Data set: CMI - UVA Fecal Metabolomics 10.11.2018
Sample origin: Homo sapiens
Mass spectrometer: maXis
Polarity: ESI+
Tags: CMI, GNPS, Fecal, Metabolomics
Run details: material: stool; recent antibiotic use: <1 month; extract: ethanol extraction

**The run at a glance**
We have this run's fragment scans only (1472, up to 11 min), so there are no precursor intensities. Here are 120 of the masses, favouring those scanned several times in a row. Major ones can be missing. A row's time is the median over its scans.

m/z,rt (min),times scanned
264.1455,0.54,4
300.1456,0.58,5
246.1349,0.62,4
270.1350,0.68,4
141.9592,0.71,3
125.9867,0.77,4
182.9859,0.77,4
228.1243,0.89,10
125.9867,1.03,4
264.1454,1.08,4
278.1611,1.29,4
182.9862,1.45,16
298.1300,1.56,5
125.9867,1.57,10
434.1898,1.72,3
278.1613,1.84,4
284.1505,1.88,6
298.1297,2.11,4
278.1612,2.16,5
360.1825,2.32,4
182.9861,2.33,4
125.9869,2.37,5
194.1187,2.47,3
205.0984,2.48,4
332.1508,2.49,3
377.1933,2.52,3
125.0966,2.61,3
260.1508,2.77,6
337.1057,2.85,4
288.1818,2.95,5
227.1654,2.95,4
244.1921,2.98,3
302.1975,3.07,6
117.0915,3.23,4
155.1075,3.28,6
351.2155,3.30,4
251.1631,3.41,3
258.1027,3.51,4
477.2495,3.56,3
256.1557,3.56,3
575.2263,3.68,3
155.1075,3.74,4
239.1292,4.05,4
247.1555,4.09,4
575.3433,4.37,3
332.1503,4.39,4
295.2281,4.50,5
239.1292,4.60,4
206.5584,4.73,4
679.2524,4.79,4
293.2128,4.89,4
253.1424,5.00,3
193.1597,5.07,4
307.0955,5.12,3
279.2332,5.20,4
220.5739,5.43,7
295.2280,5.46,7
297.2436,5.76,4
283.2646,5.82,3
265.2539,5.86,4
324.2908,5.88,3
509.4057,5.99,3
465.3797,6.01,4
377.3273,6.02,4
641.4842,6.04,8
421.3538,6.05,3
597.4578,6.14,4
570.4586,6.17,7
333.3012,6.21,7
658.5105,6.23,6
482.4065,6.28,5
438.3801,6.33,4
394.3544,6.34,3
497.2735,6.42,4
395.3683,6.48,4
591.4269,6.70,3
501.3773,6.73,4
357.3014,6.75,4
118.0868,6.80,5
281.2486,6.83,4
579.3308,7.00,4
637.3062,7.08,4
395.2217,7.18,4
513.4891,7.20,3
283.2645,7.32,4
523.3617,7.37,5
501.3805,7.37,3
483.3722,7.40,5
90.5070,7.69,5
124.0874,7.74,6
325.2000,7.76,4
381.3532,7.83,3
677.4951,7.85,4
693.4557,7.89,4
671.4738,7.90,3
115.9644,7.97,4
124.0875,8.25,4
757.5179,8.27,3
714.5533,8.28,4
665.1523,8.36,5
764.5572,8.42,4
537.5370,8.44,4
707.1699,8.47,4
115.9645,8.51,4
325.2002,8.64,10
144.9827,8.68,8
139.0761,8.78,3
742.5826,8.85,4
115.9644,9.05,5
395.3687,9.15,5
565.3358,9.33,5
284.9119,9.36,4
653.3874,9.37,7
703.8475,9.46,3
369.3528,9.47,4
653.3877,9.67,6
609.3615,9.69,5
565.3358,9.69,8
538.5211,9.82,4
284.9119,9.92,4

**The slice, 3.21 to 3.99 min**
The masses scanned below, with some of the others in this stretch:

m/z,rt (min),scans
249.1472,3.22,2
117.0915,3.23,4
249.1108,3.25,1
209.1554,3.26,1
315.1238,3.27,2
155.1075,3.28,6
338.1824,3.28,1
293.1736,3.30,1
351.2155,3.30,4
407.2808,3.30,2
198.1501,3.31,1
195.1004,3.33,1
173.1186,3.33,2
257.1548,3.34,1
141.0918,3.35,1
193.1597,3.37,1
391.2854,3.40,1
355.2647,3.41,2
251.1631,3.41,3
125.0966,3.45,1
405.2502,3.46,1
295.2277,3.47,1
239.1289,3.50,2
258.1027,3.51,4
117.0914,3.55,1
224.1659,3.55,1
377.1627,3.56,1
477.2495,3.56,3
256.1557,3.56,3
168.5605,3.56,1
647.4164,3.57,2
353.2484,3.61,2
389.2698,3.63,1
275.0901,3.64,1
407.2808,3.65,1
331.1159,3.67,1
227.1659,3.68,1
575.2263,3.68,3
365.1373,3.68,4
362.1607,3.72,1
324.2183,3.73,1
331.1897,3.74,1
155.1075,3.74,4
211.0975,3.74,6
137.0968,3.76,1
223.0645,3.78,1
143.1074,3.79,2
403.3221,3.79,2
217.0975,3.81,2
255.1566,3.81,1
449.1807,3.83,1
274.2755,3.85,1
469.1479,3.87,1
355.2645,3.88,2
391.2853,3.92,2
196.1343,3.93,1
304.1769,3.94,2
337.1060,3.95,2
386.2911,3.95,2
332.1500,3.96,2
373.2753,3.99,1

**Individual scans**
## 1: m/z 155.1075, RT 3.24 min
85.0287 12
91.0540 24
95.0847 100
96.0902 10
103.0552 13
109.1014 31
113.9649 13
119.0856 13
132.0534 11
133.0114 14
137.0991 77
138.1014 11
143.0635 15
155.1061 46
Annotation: Composition C9H15O2+; not identified further.

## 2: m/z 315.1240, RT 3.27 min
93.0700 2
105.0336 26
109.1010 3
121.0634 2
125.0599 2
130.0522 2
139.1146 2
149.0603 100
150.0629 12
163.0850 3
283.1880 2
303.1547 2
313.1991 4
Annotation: Likely Diethylene glycol dibenzoate, O=C(OCCOCCOC(=O)c1ccccc1)c1ccccc1 (C18H18O5, [M+H]+). (p = 0.80).
Possible structures for C18H18O5 [M+H]+ (probability): Diethylene glycol dibenzoate, O=C(OCCOCCOC(=O)c1ccccc1)c1ccccc1 (0.80); not listed (0.20)
Annotated peaks: 149.0603 C9H9O2+; 105.0336 C7H5O+ benzoyl

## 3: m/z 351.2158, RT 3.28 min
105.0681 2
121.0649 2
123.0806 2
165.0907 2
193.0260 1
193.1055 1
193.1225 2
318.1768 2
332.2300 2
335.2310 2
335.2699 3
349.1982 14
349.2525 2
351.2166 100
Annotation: Ion formula probably C18H32NaO5+. This scan alone may not settle the call.

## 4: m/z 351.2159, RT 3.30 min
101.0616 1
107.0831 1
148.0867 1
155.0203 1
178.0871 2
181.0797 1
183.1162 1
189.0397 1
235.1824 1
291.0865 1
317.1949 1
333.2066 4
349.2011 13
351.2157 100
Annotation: Ion formula probably C18H32NaO5+. This scan alone may not settle the call.

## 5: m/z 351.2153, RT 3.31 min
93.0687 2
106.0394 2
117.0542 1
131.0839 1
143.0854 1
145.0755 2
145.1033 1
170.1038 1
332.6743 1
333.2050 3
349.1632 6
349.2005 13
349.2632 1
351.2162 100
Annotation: Ion formula probably C18H32NaO5+.

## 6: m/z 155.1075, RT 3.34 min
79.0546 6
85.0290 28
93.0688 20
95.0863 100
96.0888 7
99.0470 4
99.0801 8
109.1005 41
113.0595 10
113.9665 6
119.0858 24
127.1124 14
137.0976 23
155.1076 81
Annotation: Likely formula C9H14O2 ([M+H]+, ion C9H15O2+). (p = 0.92). Class: Lactones. This scan alone may not settle the call.
Possible structures for C9H14O2 [M+H]+ (probability): Octahydrocoumarin, trans-(-)-, O=C1CCC2CCCCC2O1 (0.30); 5-pent-1-enyloxolan-2-one, CCCC=CC1CCC(=O)O1 (0.16); 5-(3-methylbut-1-enyl)oxolan-2-one, CC(C)C=CC1CCC(=O)O1 (0.04); 5-(2,2-dimethylcyclopropyl)oxolan-2-one, CC1(C)CC1C1CCC(=O)O1 (0.03); not listed (0.47)
Annotated peaks: 155.1076 C9H15O2+ precursor; 137.0976 C9H13O+ (H2O lost); 127.1124 C8H15O+ (CO lost); 119.0858 C9H11+ (2 H2O lost); 113.0595 C6H9O2+ (C3H6 lost); 99.0801 C6H11O+ (C3H4O lost); 95.0863 C7H11+ (C2H4O2 lost); 85.0290 C4H5O2+ (C5H10 lost); 79.0546 C6H7+ (C3H8O2 lost)

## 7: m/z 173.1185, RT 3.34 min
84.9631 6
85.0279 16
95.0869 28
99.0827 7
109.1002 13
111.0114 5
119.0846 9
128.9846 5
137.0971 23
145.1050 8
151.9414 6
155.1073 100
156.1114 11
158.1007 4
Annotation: Likely formula C9H16O3 ([M+H]+, ion C9H17O3+). This scan alone may not settle the call. (p = 0.88).
Possible structures for C9H16O3 [M+H]+ (probability): Hexacyclonate, O=C(O)CC1(CO)CCCCC1 (0.20); 6-(2-hydroxybutyl)oxan-2-one, CCC(O)CC1CCCC(=O)O1 (0.07); FA 9:1+1O, O=CCCCCCCCC(=O)O (0.07); 8-oxo-nonanoic acid, CC(=O)CCCCCCC(=O)O (0.06); not listed (0.60)
Annotated peaks: 155.1073 C9H15O2+ (H2O lost); 137.0971 C9H13O+ (2 H2O lost); 95.0869 C7H11+ (C2H6O3 lost); 85.0279 C4H5O2+ (C5H12O lost)

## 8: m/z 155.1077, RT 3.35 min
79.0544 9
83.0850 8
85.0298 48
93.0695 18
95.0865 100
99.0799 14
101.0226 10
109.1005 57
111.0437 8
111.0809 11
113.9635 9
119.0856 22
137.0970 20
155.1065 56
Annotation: Elutes with scan 7, and together they fit one molecule, C9H16O3, as [M+H]+ there and [M+H-H2O]+ here. That would make the ion C9H15O2+.
Possible structures for C9H14O2 [M+H]+ (probability): 5-pent-1-enyloxolan-2-one, CCCC=CC1CCC(=O)O1 (0.13); 5-(3-methylbut-1-enyl)oxolan-2-one, CC(C)C=CC1CCC(=O)O1 (0.04); not listed (0.83)
Annotated peaks: 155.1065 C9H15O2+ precursor; 137.0970 C9H13O+ (H2O lost); 119.0856 C9H11+ (2 H2O lost); 111.0809 C7H11O+ (C2H4O lost); 111.0437 C6H7O2+ (C3H8 lost); 99.0799 C6H11O+ (C3H4O lost); 95.0865 C7H11+ (C2H4O2 lost); 93.0695 C7H9+ (C2H6O2 lost); 83.0850 C6H11+ (C3H4O2 lost); 79.0544 C6H7+ (C3H8O2 lost)

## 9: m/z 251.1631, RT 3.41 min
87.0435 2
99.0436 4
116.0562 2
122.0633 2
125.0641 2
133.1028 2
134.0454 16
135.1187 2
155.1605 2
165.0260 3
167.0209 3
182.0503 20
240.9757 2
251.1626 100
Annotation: Small ions: 87.0435 C4H7O2+. Formula: undetermined. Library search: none.

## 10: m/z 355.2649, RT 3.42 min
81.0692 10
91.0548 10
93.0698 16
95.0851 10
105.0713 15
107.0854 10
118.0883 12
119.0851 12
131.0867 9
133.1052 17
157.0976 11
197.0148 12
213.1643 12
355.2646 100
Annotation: Ion formula probably C24H35O2+. May be an in-source fragment.

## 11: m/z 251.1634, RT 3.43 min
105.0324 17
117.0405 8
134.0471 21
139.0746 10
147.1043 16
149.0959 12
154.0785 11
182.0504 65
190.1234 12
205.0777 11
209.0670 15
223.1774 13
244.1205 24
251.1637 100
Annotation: Formula: undetermined. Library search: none.

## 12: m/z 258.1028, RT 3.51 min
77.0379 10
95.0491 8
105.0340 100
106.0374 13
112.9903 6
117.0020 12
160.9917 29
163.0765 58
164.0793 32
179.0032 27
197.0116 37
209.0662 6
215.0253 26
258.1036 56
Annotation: Probably not a sample metabolite as such: calcium adduct ion, CaC10H20NO4+. (p = 0.52)

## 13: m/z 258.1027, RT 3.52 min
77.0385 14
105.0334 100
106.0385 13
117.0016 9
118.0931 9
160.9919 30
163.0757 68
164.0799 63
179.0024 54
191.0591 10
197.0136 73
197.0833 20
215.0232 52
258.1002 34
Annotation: Probably not a sample metabolite as such: calcium adduct ion, CaC10H20NO4+. (p = 0.52)

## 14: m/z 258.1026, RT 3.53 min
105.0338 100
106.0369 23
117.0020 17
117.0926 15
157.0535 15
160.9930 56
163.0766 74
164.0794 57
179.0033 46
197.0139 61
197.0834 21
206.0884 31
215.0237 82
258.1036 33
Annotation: Probably not a sample metabolite as such: calcium adduct ion, CaC10H20NO4+. (p = 0.52)

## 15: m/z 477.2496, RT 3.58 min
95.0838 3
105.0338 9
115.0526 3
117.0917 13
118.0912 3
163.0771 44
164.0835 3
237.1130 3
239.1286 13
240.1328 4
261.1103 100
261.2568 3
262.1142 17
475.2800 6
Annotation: Ion formula probably C26H37O8+. Another ion of the same compound would help confirm this.

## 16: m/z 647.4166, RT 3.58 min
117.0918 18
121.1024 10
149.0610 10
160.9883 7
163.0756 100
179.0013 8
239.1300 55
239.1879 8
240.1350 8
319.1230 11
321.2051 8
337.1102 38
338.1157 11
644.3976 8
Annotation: Small ions: 121.1024 C9H13+, 117.0918 C6H13O2+. Formula: undetermined. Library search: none.

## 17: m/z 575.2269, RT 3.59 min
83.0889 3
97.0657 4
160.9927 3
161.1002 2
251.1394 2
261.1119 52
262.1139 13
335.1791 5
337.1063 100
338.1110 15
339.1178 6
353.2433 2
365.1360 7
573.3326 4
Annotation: Ion formula probably C31H36NaO9+. (p = 0.60).
Annotated peaks: 365.1360 C20H22NaO5+; 337.1063 C18H18NaO5+; 97.0657 C6H9O+

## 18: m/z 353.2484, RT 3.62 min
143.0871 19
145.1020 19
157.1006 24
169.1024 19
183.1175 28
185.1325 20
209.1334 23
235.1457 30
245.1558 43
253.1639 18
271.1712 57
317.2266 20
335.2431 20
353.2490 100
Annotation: Composition C24H33O2+; not identified further. This scan alone may not settle the call.

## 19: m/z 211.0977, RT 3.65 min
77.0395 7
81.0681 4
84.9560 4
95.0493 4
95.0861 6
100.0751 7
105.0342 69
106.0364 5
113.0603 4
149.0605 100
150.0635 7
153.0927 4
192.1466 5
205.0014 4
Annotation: Likely 2-(2-Hydroxyethoxy)ethyl benzoate, O=C(OCCOCCO)c1ccccc1 (C11H14O4, [M+H]+). (p = 0.72).
Possible structures for C11H14O4 [M+H]+ (probability): 2-(2-Hydroxyethoxy)ethyl benzoate, O=C(OCCOCCO)c1ccccc1 (0.72); not listed (0.28)
Annotated peaks: 149.0605 C9H9O2+ (C2H6O2 lost); 113.0603 C6H9O2+ (C5H6O2 lost); 105.0342 C7H5O+ benzoyl; 95.0861 C7H11+; 95.0493 C6H7O+; 77.0395 C6H5+ phenyl

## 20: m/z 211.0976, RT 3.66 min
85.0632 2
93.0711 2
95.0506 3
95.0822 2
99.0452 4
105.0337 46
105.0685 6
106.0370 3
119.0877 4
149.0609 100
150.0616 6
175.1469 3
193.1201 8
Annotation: Likely formula C11H14O4 ([M+H]+, ion C11H15O4+). This scan alone may not settle the call. (p = 0.91).
Possible structures for C11H14O4 [M+H]+ (probability): 2-(2-Hydroxyethoxy)ethyl benzoate, O=C(OCCOCCO)c1ccccc1 (0.34); 2-(methoxymethoxy)ethyl benzoate, COCOCCOC(=O)c1ccccc1 (0.26); 2-(1-hydroxyethoxy)ethyl benzoate, CC(O)OCCOC(=O)c1ccccc1 (0.03); not listed (0.37)
Annotated peaks: 149.0609 C9H9O2+ (C2H6O2 lost); 105.0337 C7H5O+; 99.0452 C5H7O2+

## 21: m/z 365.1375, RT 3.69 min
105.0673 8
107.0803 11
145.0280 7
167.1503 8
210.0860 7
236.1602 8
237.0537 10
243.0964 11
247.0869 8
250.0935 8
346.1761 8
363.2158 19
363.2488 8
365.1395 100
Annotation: Ion formula probably C20H22NaO5+. This scan alone may not settle the call.

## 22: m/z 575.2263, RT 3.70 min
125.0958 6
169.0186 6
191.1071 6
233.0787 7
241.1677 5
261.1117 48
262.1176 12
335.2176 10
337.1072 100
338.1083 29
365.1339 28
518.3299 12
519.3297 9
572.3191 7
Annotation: Likely formula C31H36O9 ([M+Na]+, ion C31H36NaO9+). This scan alone may not settle the call. (p = 0.74).
Annotated peaks: 261.1117 C13H18NaO4+; 233.0787 C11H14NaO4+; 191.1071 C12H15O2+; 125.0958 C8H13O+

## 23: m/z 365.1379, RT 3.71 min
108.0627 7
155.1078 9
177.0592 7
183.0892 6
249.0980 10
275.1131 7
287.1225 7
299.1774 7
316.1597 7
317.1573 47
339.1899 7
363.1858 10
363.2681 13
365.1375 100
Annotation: Ion formula probably C20H22NaO5+. This scan alone may not settle the call.

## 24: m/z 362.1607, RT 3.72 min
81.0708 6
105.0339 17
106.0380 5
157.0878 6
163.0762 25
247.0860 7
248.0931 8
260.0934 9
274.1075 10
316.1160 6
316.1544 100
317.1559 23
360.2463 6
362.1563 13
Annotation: Likely formula C19H23NO6 ([M+H]+, ion C19H24NO6+). (p = 0.78). Class: Carboxylic acids and derivatives.
Annotated peaks: 316.1544 C18H22NO4+ (CH2O2 lost); 274.1075 C15H16NO4+ (C4H8O2 lost); 260.0934 C14H14NO4+; 248.0931 C13H14NO4+; 163.0762 C10H11O2+; 105.0339 C7H5O+; 81.0708 C6H9+

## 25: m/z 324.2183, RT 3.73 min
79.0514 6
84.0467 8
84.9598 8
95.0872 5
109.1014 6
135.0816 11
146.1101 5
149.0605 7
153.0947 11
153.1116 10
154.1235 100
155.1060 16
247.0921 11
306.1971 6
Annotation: Composition C18H30NO4+; not identified further. (p = 0.94).
Annotated peaks: 154.1235 C9H16NO+; 149.0605 C9H9O2+; 135.0816 C9H11O+; 109.1014 C8H13+

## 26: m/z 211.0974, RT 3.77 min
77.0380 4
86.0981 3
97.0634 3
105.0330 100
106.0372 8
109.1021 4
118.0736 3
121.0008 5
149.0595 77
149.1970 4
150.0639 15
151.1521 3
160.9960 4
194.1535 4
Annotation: Likely 2-(2-Hydroxyethoxy)ethyl benzoate, O=C(OCCOCCO)c1ccccc1 (C11H14O4, [M+H]+). (p = 0.77). Class: Benzene and substituted derivatives. This scan alone may not settle the call.
Possible structures for C11H14O4 [M+H]+ (probability): 2-(2-Hydroxyethoxy)ethyl benzoate, O=C(OCCOCCO)c1ccccc1 (0.77); not listed (0.23)
Annotated peaks: 149.0595 C9H9O2+ (C2H6O2 lost); 105.0330 C7H5O+ benzoyl

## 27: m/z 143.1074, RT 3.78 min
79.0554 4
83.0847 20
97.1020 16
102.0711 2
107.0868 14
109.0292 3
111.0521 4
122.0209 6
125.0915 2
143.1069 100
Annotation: Likely formula C8H14O2 ([M+H]+, ion C8H15O2+).

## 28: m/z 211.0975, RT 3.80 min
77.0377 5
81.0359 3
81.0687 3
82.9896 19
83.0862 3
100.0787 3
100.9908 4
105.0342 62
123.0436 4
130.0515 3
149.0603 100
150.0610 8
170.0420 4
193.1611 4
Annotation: [M+H]+ of C11H14O4; best candidate, uncertain: 2-(2-Hydroxyethoxy)ethyl benzoate, O=C(OCCOCCO)c1ccccc1. (p = 0.51). Class: Benzene and substituted derivatives. This scan alone may not settle the call.
Possible structures for C11H14O4 [M+H]+ (probability): 2-(2-Hydroxyethoxy)ethyl benzoate, O=C(OCCOCCO)c1ccccc1 (0.51); not listed (0.49)
Annotated peaks: 149.0603 C9H9O2+ (C2H6O2 lost); 123.0436 C7H7O2+ (C4H8O2 lost); 105.0342 C7H5O+

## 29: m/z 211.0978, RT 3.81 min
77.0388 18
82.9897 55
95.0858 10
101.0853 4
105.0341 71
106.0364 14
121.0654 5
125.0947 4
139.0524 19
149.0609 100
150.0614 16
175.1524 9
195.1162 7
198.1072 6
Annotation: Likely formula C11H14O4 ([M+H]+, ion C11H15O4+). (p = 0.79). Class: Benzene and substituted derivatives.
Possible structures for C11H14O4 [M+H]+ (probability): 2-(2-Hydroxyethoxy)ethyl benzoate, O=C(OCCOCCO)c1ccccc1 (0.39); 2-(methoxymethoxy)ethyl benzoate, COCOCCOC(=O)c1ccccc1 (0.14); not listed (0.47)
Annotated peaks: 149.0609 C9H9O2+ (C2H6O2 lost); 121.0654 C8H9O+ (C3H6O3 lost); 105.0341 C7H5O+; 95.0858 C7H11+; 77.0388 C6H5+

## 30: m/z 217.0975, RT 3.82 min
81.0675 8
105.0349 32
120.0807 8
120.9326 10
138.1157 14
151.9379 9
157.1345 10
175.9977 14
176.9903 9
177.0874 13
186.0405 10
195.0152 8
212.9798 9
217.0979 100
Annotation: Ion formula probably C12H13N2O2+. This scan alone may not settle the call.

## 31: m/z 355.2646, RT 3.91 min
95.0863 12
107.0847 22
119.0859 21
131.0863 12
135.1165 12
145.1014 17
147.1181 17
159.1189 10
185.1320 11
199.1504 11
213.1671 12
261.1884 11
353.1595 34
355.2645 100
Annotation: Likely formula C24H38O4 ([M+H-2H2O]+, ion C24H35O2+). (p = 0.76). Class: Steroids and steroid derivatives.
Possible structures for C24H38O4 [M+H-2H2O]+ (probability): Apocholic acid, CC(CCC(=O)O)C1CCC2=C3CCC4CC(O)CCC4(C)C3CC(O)C21C (0.16); CC(CCC(=O)O)C1CCC2C3C(O)CC4CCC=CC4(C)C3CC(O)C12C (0.10); not listed (0.74)
Annotated peaks: 355.2645 C24H35O2+ precursor; 147.1181 C11H15+; 145.1014 C11H13+; 135.1165 C10H15+; 131.0863 C10H11+; 119.0859 C9H11+; 95.0863 C7H11+

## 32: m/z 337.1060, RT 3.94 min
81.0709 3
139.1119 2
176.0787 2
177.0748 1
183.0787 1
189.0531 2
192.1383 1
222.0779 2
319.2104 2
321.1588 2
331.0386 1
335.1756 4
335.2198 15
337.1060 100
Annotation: Ion formula probably C18H18NaO5+. Another ion of the same compound would help confirm this.

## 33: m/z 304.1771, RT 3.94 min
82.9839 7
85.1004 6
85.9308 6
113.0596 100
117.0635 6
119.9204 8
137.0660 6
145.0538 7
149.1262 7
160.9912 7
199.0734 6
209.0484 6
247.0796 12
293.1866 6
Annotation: Ion formula probably C14H26NO6+. (p = 0.56).
Possible structures for C14H22O6 [M+NH4]+ (probability): C=C(C)C(=O)OCCOCCOCCOC(=O)C(=C)C (0.39); not listed (0.61)
Annotated peaks: 113.0596 C6H9O2+

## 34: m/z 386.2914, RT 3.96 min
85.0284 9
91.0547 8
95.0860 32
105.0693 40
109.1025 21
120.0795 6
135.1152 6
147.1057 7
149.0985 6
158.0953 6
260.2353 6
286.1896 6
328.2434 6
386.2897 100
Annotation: Ion formula probably C21H40NO5+. (p = 0.84).
Annotated peaks: 386.2897 C21H40NO5+ precursor; 147.1057 C10H13N+•; 109.1025 C8H13+; 105.0693 C8H9+; 95.0860 C7H11+; 91.0547 C7H7+; 85.0284 C4H5O2+

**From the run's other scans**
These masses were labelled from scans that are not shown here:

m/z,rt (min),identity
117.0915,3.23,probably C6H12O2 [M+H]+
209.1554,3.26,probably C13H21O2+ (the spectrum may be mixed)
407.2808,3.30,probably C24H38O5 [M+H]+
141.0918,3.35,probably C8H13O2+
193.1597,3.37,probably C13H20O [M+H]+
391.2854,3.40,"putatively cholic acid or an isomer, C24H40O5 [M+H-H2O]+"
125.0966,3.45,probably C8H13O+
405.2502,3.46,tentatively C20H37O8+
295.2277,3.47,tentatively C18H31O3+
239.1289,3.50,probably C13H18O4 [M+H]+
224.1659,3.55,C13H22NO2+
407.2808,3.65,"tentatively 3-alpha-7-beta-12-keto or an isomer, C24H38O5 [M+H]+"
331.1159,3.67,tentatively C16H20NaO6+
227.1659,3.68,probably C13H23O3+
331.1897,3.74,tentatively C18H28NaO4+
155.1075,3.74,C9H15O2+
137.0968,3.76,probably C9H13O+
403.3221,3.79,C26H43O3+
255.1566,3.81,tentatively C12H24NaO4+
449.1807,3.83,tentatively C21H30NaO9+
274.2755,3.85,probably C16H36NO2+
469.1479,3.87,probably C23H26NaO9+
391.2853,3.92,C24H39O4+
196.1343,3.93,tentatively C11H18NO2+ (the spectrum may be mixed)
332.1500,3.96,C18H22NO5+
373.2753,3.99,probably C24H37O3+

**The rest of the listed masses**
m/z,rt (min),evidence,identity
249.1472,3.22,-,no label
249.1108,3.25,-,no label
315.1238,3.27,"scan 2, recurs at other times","likely Diethylene glycol dibenzoate, C18H18O5 [M+H]+, usually a lab contaminant (perhaps background, or a peak's tail)"
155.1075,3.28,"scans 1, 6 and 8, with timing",probably [M+H-H2O]+ of the molecule that gives 173.1186 (C9H16O3)
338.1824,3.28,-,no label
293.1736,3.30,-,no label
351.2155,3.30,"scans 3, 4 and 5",tentatively C18H32NaO5+
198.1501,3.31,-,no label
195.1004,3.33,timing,probably [M+Na]+ of the molecule that gives 173.1186 (C9H16O3)
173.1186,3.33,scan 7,probably C9H16O3 [M+H]+
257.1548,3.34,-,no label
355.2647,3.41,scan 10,tentatively C24H35O2+
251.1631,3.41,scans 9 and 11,no label
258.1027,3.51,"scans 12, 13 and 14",probably a calcium adduct ion
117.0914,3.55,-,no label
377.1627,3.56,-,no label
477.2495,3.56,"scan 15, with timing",probably [2M+H]+ of the molecule that gives 239.1289 (C13H18O4)
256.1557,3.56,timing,probably [M+NH4]+ of the molecule that gives 239.1289 (C13H18O4)
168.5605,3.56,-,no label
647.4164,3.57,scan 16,no label
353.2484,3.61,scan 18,probably C24H33O2+
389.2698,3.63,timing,probably [M+H-H2O]+ of the molecule that gives 407.2808 (tentatively 3-alpha-7-beta-12-keto or an isomer)
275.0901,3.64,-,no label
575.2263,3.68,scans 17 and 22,probably C31H36O9 [M+Na]+
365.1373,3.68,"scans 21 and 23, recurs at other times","tentatively C20H22NaO5+ (perhaps background, or a peak's tail)"
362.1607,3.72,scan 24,probably C19H23NO6 [M+H]+
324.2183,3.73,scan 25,C18H30NO4+
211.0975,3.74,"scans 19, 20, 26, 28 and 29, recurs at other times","likely 2-(2-Hydroxyethoxy)ethyl benzoate, C11H14O4 [M+H]+, usually a lab contaminant (perhaps background, or a peak's tail)"
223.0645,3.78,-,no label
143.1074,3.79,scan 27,probably C8H14O2 [M+H]+
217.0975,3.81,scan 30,tentatively C12H13N2O2+
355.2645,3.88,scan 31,probably C24H38O4 [M+H-2H2O]+
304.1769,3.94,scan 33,tentatively C14H26NO6+
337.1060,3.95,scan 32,tentatively C18H18NaO5+
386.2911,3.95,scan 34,tentatively C21H40NO5+

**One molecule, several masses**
- At 3.33 min, 3 masses probably come from one molecule, C9H16O3: 173.1186 [M+H]+, 195.1004 [M+Na]+ and 155.1075 [M+H-H2O]+.
- At 3.50 min, 3 masses probably come from one molecule, C13H18O4: 239.1289 [M+H]+, 256.1557 [M+NH4]+ and 477.2495 [2M+H]+.
- At 3.65 min, 2 masses probably come from one molecule, tentatively 3-alpha-7-beta-12-keto or an isomer (C24H38O5): 407.2808 [M+H]+ and 389.2698 [M+H-H2O]+.